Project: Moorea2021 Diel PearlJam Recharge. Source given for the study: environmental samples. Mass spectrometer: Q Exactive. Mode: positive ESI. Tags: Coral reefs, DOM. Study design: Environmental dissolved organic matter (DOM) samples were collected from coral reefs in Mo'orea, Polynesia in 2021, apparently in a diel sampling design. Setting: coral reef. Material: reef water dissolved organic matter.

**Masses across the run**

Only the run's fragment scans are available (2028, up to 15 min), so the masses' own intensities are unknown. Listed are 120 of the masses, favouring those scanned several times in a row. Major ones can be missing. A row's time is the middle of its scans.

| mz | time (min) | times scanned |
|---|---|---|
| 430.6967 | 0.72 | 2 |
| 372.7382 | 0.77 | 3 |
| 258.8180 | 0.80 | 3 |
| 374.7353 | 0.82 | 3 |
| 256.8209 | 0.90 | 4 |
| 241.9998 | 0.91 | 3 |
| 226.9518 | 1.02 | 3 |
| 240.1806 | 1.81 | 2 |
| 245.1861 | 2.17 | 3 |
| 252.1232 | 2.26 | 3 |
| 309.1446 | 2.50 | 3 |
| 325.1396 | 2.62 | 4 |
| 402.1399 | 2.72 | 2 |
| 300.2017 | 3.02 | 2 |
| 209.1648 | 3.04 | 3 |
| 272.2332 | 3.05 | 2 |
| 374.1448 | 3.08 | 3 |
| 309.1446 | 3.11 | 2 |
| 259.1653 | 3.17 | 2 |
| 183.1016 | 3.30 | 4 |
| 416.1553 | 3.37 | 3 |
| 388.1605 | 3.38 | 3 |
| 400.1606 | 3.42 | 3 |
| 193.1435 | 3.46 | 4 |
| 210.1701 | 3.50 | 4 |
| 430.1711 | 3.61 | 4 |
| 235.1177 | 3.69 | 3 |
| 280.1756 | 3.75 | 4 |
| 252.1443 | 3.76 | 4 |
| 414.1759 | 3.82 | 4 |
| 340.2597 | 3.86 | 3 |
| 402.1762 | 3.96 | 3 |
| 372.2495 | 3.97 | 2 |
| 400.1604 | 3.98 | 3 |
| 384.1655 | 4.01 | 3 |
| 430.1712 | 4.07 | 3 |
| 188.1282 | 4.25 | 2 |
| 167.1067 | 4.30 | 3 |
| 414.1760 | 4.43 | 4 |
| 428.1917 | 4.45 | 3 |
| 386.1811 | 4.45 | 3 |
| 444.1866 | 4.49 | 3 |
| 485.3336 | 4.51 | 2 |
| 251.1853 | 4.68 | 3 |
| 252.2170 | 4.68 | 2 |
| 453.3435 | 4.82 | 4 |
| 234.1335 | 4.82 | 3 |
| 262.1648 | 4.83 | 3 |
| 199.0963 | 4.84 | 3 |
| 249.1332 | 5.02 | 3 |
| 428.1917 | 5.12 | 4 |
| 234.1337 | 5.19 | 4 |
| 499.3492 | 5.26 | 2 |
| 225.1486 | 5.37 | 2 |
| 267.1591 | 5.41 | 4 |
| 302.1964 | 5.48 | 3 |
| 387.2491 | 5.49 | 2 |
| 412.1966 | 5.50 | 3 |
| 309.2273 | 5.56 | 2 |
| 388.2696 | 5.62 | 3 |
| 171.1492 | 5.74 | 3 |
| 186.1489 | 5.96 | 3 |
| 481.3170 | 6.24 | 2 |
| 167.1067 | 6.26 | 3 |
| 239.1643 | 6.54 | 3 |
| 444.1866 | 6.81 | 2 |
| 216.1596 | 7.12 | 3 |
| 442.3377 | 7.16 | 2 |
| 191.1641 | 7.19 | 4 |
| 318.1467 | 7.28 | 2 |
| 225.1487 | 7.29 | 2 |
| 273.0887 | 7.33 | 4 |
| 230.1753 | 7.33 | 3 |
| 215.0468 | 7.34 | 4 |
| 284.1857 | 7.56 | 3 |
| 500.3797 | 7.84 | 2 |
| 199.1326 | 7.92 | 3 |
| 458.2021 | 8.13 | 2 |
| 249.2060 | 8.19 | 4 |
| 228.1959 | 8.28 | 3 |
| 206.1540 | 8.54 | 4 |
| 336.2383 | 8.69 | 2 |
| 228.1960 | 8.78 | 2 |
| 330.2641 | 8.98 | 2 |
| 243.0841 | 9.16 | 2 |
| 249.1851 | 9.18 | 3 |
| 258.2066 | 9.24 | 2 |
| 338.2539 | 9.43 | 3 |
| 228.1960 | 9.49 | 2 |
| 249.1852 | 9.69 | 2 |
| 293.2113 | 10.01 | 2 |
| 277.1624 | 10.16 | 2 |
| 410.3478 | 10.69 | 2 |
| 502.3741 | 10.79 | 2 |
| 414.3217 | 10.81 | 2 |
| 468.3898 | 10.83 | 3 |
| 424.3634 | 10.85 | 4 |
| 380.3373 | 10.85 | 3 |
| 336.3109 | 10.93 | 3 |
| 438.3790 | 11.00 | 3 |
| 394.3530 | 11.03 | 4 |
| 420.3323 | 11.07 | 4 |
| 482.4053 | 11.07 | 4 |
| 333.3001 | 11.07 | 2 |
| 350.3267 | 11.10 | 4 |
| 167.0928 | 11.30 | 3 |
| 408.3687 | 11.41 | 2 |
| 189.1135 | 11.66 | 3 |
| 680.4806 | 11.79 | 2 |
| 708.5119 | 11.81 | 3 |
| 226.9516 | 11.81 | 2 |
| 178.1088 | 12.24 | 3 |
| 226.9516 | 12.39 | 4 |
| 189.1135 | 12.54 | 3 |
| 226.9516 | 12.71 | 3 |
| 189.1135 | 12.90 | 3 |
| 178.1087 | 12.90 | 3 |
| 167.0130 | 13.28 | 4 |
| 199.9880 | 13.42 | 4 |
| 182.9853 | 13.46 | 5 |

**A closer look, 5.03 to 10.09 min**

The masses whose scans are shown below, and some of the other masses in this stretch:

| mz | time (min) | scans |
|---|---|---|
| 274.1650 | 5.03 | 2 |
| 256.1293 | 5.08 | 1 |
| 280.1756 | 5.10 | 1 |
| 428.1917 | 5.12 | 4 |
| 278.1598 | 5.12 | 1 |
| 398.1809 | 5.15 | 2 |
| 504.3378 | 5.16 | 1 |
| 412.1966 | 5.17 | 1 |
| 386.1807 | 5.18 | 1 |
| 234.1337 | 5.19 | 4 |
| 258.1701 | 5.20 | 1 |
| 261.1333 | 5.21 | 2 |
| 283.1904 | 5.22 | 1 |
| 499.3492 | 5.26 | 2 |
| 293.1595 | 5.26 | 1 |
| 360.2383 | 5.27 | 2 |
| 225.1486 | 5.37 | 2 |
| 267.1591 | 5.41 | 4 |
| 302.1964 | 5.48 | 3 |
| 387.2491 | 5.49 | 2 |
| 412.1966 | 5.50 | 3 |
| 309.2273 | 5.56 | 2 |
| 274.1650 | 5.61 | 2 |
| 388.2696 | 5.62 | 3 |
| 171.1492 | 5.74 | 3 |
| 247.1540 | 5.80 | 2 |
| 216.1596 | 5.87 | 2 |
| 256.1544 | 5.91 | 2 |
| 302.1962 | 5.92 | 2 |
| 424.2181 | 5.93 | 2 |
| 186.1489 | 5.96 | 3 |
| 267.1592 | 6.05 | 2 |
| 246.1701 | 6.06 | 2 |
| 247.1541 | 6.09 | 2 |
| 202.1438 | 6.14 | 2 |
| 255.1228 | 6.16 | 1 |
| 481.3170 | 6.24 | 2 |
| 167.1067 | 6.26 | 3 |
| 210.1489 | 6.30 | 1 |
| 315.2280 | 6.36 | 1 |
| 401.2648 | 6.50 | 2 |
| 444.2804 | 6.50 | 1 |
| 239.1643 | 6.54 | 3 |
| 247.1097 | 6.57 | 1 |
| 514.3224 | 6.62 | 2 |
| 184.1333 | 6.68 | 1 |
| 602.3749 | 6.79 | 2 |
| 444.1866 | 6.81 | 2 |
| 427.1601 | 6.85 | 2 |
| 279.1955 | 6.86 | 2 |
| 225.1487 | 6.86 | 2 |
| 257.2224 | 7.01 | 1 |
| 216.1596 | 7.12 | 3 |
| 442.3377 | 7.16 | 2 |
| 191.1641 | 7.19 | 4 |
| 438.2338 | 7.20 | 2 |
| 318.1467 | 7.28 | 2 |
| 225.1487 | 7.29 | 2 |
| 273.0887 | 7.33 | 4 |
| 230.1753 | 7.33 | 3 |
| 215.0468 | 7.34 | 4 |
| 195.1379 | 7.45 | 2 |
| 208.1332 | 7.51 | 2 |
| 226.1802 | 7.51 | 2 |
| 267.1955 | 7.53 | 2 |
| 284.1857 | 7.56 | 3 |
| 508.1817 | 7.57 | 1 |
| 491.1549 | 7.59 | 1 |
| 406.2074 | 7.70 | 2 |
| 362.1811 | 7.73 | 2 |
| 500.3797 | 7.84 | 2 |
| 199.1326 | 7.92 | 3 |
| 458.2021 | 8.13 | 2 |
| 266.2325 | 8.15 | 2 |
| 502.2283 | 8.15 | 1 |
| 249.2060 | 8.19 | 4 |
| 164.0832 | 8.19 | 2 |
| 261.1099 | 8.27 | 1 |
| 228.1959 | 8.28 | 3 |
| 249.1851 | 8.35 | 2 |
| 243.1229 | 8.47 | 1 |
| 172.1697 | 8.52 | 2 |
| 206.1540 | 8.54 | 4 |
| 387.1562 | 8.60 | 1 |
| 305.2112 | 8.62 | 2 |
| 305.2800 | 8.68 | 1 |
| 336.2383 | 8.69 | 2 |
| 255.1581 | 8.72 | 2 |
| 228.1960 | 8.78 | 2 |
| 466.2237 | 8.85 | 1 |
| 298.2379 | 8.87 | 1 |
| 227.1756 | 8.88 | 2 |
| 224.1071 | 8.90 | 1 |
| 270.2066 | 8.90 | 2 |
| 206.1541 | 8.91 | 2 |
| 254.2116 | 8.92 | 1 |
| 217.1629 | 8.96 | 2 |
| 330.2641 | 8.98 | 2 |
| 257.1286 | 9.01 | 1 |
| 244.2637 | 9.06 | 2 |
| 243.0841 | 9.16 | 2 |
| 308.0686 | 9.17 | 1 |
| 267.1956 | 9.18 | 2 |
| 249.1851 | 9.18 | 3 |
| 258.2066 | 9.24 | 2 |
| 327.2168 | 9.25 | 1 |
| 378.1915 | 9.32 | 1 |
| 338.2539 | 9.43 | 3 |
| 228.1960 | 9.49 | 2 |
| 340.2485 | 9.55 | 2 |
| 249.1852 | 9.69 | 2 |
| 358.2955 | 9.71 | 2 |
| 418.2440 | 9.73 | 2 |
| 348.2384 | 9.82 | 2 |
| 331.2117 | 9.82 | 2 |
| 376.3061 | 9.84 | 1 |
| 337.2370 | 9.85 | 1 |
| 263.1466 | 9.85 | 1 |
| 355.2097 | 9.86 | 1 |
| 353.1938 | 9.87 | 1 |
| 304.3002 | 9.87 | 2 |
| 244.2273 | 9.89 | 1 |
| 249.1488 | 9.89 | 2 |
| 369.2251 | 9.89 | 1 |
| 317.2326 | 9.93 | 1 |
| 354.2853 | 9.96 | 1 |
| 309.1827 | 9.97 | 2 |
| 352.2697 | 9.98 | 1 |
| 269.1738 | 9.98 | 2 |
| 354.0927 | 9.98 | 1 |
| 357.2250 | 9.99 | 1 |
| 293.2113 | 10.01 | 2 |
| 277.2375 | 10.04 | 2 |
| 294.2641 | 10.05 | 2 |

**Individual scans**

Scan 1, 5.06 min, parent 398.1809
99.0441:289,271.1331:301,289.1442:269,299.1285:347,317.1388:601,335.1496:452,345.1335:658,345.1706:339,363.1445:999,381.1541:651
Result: Ion C19H28NO8+, likely [M+NH4]+ of C19H24O8; structure open. Confidence 0.98.

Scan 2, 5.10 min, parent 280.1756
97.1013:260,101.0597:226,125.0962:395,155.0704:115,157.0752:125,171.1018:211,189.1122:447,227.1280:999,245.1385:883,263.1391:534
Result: Fragments: 245.1385 C12H21O5+, 227.1280 C12H19O4+. Ion C12H26NO6+, likely [M+NH4]+ of C12H22O6; structure open. Confidence 0.99.

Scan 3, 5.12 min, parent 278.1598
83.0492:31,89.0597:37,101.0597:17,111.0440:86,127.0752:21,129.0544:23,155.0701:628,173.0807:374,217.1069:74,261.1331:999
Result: Assigned product ions: 261.1331 C12H21O6+, 173.0807 C8H13O4+. The ion is C12H24NO6+. Confidence 1.00.

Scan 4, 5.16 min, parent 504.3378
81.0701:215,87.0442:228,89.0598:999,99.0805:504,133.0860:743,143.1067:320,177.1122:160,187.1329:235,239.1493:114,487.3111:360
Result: Ion C22H50NO11+, likely [M+NH4]+ of C22H46O11; structure open. Confidence 1.00. Likely class: Organooxygen compounds.

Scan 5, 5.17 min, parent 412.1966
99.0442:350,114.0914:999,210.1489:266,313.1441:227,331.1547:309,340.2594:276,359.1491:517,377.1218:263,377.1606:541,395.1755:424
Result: Fragment formulas: 377.1606 C20H25O7+, 359.1491 C20H23O6+, 331.1547 C19H23O5+, 313.1441 C19H21O4+, 210.1489 C12H20NO2+, 99.0442 C5H7O2+. The ion is C20H30NO8+. Confidence 1.00.

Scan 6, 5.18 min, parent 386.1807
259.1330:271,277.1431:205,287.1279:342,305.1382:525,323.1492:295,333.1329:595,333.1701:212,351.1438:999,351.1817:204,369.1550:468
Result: Ion C18H28NO8+, likely [M+NH4]+ of C18H24O8; structure open. Confidence 0.98.

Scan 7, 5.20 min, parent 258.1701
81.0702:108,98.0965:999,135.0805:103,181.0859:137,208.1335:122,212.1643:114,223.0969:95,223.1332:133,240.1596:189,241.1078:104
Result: The ion is C13H24NO4+. Confidence 0.99.

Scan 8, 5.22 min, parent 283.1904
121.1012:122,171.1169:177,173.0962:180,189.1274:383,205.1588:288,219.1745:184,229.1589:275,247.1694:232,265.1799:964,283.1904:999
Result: Assigned product ions: 265.1799 C16H25O3+, 247.1694 C16H23O2+, 229.1589 C16H21O+, 219.1745 C15H23O+, 205.1588 C14H21O+, 189.1274 C13H17O+. Ion C16H27O4+, likely [M+H]+ of C16H26O4; structure open. Confidence 0.98.

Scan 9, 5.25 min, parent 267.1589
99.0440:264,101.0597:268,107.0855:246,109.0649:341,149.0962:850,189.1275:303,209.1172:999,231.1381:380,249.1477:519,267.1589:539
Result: The ion is C15H23O4+. May be an in-source fragment. Confidence 1.00.

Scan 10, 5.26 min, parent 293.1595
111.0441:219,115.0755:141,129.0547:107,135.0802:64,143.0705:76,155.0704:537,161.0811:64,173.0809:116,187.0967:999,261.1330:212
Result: Ion C13H25O7+, likely [M+H]+ of C13H24O7; structure open. Confidence 1.00.

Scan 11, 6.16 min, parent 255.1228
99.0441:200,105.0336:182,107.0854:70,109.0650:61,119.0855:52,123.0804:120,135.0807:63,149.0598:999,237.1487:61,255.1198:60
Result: Ion C13H19O5+, likely [M+H]+ of C13H18O5; structure open. Confidence 1.00.
Ranked candidates for C13H18O5 [M+H]+: 2-[2-(2-hydroxyethoxy)ethoxy]ethyl benzoate, O=C(OCCOCCOCCO)c1ccccc1 11% | not listed 89%

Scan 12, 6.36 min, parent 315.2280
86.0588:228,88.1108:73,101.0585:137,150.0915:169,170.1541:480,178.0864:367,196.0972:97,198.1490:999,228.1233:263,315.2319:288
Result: Low-mass fragments fit 170.1541 C10H20NO+. Candidate ion formulas, none certain: C16H31N2O4+ 0.34. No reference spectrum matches.

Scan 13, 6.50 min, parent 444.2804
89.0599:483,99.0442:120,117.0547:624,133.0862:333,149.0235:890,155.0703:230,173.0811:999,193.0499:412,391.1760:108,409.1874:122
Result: Ion formula probably C19H42NO10+. This ion alone may not settle the call. Confidence 0.79.

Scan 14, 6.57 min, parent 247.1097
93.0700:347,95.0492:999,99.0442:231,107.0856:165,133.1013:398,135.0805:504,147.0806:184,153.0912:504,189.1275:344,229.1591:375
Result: The ion is C13H20KO2+. This ion alone may not settle the call. Confidence 0.92.

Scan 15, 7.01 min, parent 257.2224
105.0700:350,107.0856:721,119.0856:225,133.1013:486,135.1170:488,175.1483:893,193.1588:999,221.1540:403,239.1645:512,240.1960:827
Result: Assigned ions: 193.1588 C13H21O+, 175.1483 C13H19+. The ion is C14H29N2O2+. Confidence 0.92.

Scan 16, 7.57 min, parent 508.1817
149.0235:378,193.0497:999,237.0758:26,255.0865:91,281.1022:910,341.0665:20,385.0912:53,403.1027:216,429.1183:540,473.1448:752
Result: Neutral losses: H2O + NH3 to 473.1448. Fragments: 473.1448 C24H25O10+, 429.1183 C22H21O9+, 403.1027 C20H19O9+, 281.1022 C14H17O6+, 193.0497 C10H9O4+, 149.0235 C8H5O3+. Tentatively O=C(OCCO)c1ccc(C(=O)OCCOC(=O)c2ccc(C(=O)OCCOCCO)cc2)cc1 or a related isomer (C24H26O11, [M+NH4]+). Confidence 0.51.
Ranked candidates for C24H26O11 [M+NH4]+: O=C(OCCO)c1ccc(C(=O)OCCOC(=O)c2ccc(C(=O)OCCOCCO)cc2)cc1 14% | not listed 86%

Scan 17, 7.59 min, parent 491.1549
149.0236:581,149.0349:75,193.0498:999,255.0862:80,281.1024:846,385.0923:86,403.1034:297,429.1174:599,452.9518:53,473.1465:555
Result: Appears at about the same time as scan 16, and together they fit one molecule, C24H26O11, as [M+NH4]+ there and [M+H]+ here. That would make the ion C24H27O11+.

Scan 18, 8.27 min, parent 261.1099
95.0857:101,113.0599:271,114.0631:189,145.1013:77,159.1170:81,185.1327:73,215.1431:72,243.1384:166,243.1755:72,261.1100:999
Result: Ion C13H18NaO4+, likely [M+Na]+ of C13H18O4; structure open. Confidence 0.92. Likely class: Benzene and substituted derivatives. This ion alone may not settle the call.

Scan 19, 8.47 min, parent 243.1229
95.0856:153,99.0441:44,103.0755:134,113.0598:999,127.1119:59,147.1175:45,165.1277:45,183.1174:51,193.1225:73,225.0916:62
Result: The ion is C12H19O5+. This ion alone may not settle the call. Confidence 0.96.

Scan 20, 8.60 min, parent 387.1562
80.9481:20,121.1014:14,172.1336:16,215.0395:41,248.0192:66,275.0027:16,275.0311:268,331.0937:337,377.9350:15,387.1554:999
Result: Neutral losses: C4H8 to 331.0937. Ion formula probably C21H27N2OS2+. Confidence 0.54.

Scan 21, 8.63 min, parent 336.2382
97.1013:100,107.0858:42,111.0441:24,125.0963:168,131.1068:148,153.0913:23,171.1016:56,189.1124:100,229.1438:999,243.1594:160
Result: Assigned ions: 243.1594 C13H23O4+, 125.0963 C8H13O+. Ion C16H34NO6+, likely [M+NH4]+ of C16H30O6; structure open. Some main peaks are unassigned, so the spectrum may be mixed.

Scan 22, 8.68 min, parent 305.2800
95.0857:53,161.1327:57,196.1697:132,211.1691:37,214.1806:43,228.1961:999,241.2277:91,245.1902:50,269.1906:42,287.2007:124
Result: Low-mass fragments fit 95.0857 C7H11+. Candidate ion formulas, none certain: C16H37N2O3+ 0.29. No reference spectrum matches.

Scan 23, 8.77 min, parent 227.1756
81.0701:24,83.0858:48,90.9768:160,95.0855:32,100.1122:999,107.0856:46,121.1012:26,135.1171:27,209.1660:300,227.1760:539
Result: Neutral losses: H2O to 209.1660. Assigned product ions: 107.0856 C8H11+, 100.1122 C6H14N+, 83.0858 C6H11+. Tentatively 1,8-diazacyclotetradecane-2,7-dione, O=C1CCCCC(=O)NCCCCCCN1 (C12H22N2O2, [M+H]+). Confidence 0.64.
Ranked candidates for C12H22N2O2 [M+H]+: 1,8-diazacyclotetradecane-2,7-dione, O=C1CCCCC(=O)NCCCCCCN1 64% | not listed 36%

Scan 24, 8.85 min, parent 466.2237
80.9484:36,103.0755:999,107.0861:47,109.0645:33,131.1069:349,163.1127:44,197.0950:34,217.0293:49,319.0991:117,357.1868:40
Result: Low-mass fragments fit 131.1069 C7H15O2+, 103.0755 C5H11O2+. Formula: undetermined. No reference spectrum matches.

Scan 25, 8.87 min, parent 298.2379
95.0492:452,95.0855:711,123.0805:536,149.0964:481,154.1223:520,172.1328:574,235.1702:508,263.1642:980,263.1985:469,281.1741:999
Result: The ion is C17H32NO3+. This scan alone may not settle the call. Confidence 0.97.

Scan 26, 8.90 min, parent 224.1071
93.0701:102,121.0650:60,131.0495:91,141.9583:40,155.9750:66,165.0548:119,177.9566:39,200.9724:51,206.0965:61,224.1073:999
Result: Neutral losses: H2O to 206.0965. Ion formula probably C15H14NO+.

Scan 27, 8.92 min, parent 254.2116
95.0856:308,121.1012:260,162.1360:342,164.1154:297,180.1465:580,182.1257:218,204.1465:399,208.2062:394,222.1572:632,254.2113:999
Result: Neutral losses: CH2O2 to 208.2062. Ion formula probably C15H28NO2+.

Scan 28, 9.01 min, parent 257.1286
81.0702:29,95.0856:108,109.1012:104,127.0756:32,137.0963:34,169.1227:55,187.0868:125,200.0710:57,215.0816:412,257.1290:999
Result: The ion is C15H17N2O2+. Confidence 1.00.

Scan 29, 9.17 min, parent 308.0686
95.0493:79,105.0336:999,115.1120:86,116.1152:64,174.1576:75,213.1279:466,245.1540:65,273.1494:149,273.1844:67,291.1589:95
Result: Low-mass fragments fit 95.0493 C6H7O+. Formula: undetermined. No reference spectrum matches.

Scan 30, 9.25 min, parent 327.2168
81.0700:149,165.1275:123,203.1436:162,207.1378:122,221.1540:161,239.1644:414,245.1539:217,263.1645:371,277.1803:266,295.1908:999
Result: The ion is C18H31O5+. Confidence 1.00.

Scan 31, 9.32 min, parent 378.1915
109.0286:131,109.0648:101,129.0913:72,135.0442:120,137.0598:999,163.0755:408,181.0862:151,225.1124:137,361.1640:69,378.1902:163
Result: The ion is C20H28NO6+. Confidence 1.00. Likely class: Organooxygen compounds.

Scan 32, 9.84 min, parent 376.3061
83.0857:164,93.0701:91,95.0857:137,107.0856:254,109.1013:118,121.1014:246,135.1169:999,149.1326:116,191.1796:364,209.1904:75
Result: Ion C20H42NO5+, likely [M+NH4]+ of C20H38O5; structure open. Confidence 0.87.

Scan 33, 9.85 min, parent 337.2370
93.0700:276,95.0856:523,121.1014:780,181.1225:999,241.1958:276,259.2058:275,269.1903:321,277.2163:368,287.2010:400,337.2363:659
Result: Neutral losses: C2H4O2 to 277.2163. Ion formula probably C20H33O4+. This scan alone may not settle the call. Confidence 0.88.

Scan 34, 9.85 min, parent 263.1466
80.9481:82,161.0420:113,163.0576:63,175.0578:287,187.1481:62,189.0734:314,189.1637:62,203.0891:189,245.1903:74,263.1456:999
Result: Ion C16H23OS+, likely [M+H]+ of C16H22OS; structure open. Confidence 0.78.
Ranked candidates for C16H22OS [M+H]+: CC1(C)CCCC2(C)c3ccccc3S(=O)CC12 (in silico) 11% | not listed 89%

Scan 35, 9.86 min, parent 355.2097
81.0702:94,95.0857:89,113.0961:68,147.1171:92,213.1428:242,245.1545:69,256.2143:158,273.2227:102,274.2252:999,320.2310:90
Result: Low-mass fragments fit 147.1171 C11H15+, 113.0961 C7H13O+, 95.0857 C7H11+, 81.0702 C6H9+. Formula: undetermined. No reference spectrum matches.

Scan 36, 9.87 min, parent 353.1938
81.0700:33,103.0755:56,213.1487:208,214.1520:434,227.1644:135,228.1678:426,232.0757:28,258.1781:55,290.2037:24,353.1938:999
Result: The ion is C17H30NaO6+. This ion alone may not settle the call.

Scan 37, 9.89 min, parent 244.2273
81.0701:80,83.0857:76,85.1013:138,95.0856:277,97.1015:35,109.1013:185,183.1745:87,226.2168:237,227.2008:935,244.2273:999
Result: Neutral losses: NH3 to 227.2008, H2O to 226.2168. Fragment formulas: 227.2008 C14H27O2+, 95.0856 C7H11+. Tentatively N-lauroylethanolamine, CCCCCCCCCCCC(=O)NCCO or a related isomer (C14H29NO2, [M+H]+). Confidence 0.52. Likely class: Organonitrogen compounds.

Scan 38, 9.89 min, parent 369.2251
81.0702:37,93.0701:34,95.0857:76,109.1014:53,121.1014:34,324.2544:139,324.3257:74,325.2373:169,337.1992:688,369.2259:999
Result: Neutral losses: CH4O to 337.1992. Fragments: 337.1992 C17H30NaO5+, 109.1014 C8H13+, 95.0857 C7H11+. Ion C18H34NaO6+, likely [M+Na]+ of C18H34O6; structure open. Confidence 0.85.

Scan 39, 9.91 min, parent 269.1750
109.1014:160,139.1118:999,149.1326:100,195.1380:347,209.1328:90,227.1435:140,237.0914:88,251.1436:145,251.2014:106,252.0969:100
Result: Ion formula probably C15H25O4+. This scan alone may not settle the call. Confidence 0.87.

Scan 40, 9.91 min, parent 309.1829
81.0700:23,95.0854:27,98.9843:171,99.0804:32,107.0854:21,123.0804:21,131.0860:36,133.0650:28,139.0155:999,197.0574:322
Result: Fragments: 197.0574 C6H14O5P+, 139.0155 C3H8O4P+, 98.9843 H4O4P+. Ion formula probably C14H30O5P+. Confidence 0.59.

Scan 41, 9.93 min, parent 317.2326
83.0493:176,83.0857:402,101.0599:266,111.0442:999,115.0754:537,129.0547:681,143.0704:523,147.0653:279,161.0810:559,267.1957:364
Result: Fragments: 161.0810 C7H13O4+, 129.0547 C6H9O3+, 115.0754 C6H11O2+, 111.0442 C6H7O2+. Tentatively 7-(10-hydroxydecoxy)-7-oxoheptanoic acid, O=C(O)CCCCCC(=O)OCCCCCCCCCCO or a related isomer (C17H32O5, [M+H]+). Confidence 0.52.
Ranked candidates for C17H32O5 [M+H]+: 7-(10-hydroxydecoxy)-7-oxoheptanoic acid, O=C(O)CCCCCC(=O)OCCCCCCCCCCO 21% | not listed 79%

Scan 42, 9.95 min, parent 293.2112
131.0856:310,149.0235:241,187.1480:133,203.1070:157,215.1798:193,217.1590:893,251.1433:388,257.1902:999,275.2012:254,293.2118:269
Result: Neutral losses: H2O to 275.2012, 2 H2O to 257.1902. Assigned ions: 257.1902 C18H25O+, 217.1590 C15H21O+, 131.0856 C10H11+. Ion C18H29O3+, likely [M+H]+ of C18H28O3; structure open. Confidence 0.87.

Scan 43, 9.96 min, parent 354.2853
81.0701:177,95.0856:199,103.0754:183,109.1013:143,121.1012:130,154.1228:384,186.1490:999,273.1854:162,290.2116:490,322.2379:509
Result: Ion formula probably C17H40NO6+. This scan alone may not settle the call. Confidence 0.87.

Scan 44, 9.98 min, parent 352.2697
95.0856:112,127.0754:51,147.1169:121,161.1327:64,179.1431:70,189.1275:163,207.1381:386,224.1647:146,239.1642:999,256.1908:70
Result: Ion formula probably C17H38NO6+. This ion alone may not settle the call. Confidence 0.66.

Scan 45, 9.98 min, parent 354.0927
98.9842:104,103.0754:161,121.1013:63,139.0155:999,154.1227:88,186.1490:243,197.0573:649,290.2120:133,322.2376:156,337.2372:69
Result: Low-mass fragments fit 121.1013 C9H13+, 103.0754 C5H11O2+. Candidate ion formulas, none certain: C10H22NNaO9P+ 0.17. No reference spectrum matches.

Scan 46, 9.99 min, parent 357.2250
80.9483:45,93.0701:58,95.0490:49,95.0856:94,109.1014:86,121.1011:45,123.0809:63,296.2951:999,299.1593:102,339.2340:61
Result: Low-mass fragments fit 123.0809 C8H11O+, 109.1014 C8H13+, 95.0856 C7H11+, 93.0701 C7H9+. Formula: undetermined. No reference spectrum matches.

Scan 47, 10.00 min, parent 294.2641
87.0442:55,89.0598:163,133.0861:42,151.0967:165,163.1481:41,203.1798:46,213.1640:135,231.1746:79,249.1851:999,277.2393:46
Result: Fragments: 163.1481 C12H19+, 151.0967 C6H15O4+, 87.0442 C4H7O2+. Ion C15H36NO4+, likely [M+NH4]+ of C15H32O4; structure open. Some main peaks are unassigned, so the spectrum may be mixed.

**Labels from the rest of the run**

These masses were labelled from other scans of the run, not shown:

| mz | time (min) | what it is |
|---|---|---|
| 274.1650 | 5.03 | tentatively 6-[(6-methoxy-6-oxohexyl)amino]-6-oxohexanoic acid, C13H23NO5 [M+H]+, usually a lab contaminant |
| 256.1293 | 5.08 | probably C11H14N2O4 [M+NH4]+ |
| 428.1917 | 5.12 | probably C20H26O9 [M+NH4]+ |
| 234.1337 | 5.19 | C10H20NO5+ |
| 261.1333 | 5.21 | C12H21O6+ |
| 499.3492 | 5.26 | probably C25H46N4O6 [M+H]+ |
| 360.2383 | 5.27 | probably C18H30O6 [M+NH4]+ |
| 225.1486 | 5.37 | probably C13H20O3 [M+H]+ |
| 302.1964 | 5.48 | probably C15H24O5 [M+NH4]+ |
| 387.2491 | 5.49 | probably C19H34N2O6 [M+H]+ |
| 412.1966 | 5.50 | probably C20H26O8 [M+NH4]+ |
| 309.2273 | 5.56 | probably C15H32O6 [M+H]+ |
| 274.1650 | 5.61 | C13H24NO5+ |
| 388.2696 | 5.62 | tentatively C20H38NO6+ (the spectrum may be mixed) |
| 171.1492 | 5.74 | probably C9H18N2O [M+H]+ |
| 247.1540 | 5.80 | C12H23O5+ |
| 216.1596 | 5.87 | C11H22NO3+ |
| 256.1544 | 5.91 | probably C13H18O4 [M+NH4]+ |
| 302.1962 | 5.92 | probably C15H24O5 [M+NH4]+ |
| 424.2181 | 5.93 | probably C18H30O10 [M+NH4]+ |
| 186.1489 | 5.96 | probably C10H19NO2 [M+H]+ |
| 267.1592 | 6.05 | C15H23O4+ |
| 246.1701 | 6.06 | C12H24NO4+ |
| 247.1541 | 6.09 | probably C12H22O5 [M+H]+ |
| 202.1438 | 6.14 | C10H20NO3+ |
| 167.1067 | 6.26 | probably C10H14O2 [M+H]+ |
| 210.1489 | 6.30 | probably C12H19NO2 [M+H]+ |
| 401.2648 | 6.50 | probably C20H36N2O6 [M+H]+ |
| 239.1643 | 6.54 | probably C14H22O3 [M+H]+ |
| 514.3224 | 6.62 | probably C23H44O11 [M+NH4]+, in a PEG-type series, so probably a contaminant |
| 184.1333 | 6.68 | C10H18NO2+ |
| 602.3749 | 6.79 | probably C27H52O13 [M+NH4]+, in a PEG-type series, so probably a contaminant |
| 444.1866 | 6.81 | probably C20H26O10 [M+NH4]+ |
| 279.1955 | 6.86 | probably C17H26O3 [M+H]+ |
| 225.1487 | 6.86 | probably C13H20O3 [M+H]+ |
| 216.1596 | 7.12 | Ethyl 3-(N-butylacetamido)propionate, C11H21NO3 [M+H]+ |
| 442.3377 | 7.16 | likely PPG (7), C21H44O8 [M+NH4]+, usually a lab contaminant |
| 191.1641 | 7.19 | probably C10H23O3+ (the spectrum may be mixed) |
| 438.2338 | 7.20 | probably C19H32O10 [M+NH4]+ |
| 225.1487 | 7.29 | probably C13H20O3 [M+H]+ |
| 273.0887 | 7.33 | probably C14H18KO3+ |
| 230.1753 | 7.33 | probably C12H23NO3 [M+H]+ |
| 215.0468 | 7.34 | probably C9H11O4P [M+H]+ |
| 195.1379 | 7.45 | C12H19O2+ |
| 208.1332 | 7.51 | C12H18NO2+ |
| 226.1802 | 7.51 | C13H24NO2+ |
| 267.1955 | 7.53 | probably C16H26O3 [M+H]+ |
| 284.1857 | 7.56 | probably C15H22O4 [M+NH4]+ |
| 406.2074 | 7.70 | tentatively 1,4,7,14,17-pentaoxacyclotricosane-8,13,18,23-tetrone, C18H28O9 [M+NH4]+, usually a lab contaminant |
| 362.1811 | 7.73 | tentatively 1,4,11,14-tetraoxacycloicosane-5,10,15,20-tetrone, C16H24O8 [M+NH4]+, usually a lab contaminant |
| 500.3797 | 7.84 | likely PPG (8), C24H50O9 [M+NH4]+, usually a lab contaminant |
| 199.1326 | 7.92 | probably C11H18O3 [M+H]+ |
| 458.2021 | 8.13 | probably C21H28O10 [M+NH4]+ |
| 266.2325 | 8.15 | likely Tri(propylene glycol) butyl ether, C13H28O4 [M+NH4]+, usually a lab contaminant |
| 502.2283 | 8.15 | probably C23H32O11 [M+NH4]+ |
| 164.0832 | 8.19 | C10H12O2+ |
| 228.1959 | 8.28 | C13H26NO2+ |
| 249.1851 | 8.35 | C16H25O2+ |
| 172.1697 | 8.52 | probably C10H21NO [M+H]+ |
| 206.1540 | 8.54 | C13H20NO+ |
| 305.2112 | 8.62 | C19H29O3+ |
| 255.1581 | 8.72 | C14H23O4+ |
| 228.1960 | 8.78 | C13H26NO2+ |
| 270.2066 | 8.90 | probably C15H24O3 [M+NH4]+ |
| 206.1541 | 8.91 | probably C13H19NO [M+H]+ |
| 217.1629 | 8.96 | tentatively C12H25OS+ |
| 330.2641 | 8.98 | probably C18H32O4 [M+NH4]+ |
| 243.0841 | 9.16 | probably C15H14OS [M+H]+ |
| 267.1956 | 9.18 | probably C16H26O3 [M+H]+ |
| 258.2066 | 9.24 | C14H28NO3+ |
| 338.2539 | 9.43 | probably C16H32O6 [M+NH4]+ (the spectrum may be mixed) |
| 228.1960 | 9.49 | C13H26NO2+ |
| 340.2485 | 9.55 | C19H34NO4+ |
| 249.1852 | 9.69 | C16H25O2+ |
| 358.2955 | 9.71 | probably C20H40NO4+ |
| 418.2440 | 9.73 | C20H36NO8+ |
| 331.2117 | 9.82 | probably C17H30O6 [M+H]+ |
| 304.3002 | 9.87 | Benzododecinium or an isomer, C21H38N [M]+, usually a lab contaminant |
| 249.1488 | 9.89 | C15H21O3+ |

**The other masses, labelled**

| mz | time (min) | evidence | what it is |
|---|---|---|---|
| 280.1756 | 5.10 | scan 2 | probably C12H22O6 [M+NH4]+ |
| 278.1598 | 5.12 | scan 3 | C12H24NO6+ |
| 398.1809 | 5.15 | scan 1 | probably C19H24O8 [M+NH4]+ |
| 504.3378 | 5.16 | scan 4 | probably C22H46O11 [M+NH4]+, in a PEG-type series, so probably a contaminant |
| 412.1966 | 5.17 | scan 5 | C20H30NO8+ |
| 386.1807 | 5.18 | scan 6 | probably C18H24O8 [M+NH4]+ |
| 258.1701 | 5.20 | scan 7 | C13H24NO4+ |
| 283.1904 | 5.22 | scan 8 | probably C16H26O4 [M+H]+ |
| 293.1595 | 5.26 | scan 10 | probably C13H24O7 [M+H]+ |
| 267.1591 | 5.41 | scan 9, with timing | probably [M+H-H2O]+ of the molecule that gives 302.1964 (C15H24O5) |
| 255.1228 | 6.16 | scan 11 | probably C13H18O5 [M+H]+ |
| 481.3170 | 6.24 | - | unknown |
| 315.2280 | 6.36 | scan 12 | unknown |
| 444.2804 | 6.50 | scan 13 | tentatively C19H42NO10+ |
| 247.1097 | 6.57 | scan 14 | probably C13H20KO2+ |
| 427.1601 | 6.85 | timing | probably [M+H]+ of the molecule that gives 444.1866 (C20H26O10) |
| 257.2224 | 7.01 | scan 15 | C14H29N2O2+ |
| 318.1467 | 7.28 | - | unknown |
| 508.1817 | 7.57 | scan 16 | tentatively O=C(OCCO)c1ccc(C(=O)OCCOC(=O)c2ccc(C(=O)OCCOCCO)cc2)cc1 or an isomer, C24H26O11 [M+NH4]+, usually a lab contaminant |
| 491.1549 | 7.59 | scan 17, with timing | probably [M+H]+ of the molecule that gives 508.1817 (C24H26O11), usually a lab contaminant |
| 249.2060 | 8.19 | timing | probably [M+H]+ of the molecule that gives 266.2325 (likely Tri(propylene glycol) butyl ether), usually a lab contaminant |
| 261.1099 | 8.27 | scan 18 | probably C13H18O4 [M+Na]+ |
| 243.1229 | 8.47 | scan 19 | probably C12H19O5+ |
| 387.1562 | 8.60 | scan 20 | tentatively C21H27N2OS2+ |
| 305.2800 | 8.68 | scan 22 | unknown |
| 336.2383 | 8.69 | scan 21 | probably C16H30O6 [M+NH4]+ (the spectrum may be mixed) |
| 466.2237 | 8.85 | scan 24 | unknown |
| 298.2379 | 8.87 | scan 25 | probably C17H32NO3+ |
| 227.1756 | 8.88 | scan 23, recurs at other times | tentatively 1,8-diazacyclotetradecane-2,7-dione, C12H22N2O2 [M+H]+, usually a lab contaminant (perhaps background, or a peak's tail) |
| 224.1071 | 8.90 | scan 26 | tentatively C15H14NO+ |
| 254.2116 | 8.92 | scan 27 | tentatively C15H28NO2+ |
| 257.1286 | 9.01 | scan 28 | C15H17N2O2+ |
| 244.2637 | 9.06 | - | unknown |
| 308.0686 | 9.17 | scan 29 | unknown |
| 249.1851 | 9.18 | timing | probably [M+H-H2O]+ of the molecule that gives 267.1956 (C16H26O3) |
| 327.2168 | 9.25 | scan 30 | C18H31O5+ |
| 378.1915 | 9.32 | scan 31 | C20H28NO6+ |
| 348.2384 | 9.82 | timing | probably [M+NH4]+ of the molecule that gives 331.2117 (C17H30O6) |
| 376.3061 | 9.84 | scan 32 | probably C20H38O5 [M+NH4]+ |
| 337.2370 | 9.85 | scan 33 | tentatively C20H33O4+ |
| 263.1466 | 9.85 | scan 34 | probably C16H22OS [M+H]+ |
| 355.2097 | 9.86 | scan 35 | unknown |
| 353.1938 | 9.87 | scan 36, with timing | probably [M+Na]+ of the molecule that gives 331.2117 (C17H30O6) |
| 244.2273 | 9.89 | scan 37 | tentatively N-lauroylethanolamine or an isomer, C14H29NO2 [M+H]+ |
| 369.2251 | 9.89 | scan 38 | probably C18H34O6 [M+Na]+ |
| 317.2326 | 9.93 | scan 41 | tentatively 7-(10-hydroxydecoxy)-7-oxoheptanoic acid or an isomer, C17H32O5 [M+H]+ |
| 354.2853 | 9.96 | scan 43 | tentatively C17H40NO6+ |
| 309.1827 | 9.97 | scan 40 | tentatively C14H30O5P+ |
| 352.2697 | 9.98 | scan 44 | tentatively C17H38NO6+ |
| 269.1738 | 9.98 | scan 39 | tentatively C15H25O4+ |
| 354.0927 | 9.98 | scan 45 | unknown |
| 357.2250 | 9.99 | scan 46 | unknown |
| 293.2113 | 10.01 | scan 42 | probably C18H28O3 [M+H]+ |
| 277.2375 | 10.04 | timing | probably [M+H]+ of the molecule that gives 294.2641 (C15H32O4) |
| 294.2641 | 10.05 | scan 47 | probably C15H32O4 [M+NH4]+ (the spectrum may be mixed) |

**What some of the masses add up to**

- At 5.48 min, 2 masses probably come from one molecule, C15H24O5: 302.1964 [M+NH4]+ and 267.1591 [M+H-H2O]+.
- At 6.81 min, 2 masses probably come from one molecule, C20H26O10: 444.1866 [M+NH4]+ and 427.1601 [M+H]+.
- At 7.57 min, 2 masses probably come from one molecule, tentatively O=C(OCCO)c1ccc(C(=O)OCCOC(=O)c2ccc(C(=O)OCCOCCO)cc2)cc1 or an isomer (C24H26O11), usually a lab contaminant: 508.1817 [M+NH4]+ and 491.1549 [M+H]+.
- At 8.15 min, 2 masses probably come from one molecule, likely Tri(propylene glycol) butyl ether (C13H28O4), usually a lab contaminant: 266.2325 [M+NH4]+ and 249.2060 [M+H]+.
- At 9.18 min, 2 masses probably come from one molecule, C16H26O3: 267.1956 [M+H]+ and 249.1851 [M+H-H2O]+.
- At 9.82 min, 3 masses probably come from one molecule, C17H30O6: 331.2117 [M+H]+, 353.1938 [M+Na]+ and 348.2384 [M+NH4]+.
- At 10.05 min, 2 masses probably come from one molecule, C15H32O4: 294.2641 [M+NH4]+ and 277.2375 [M+H]+.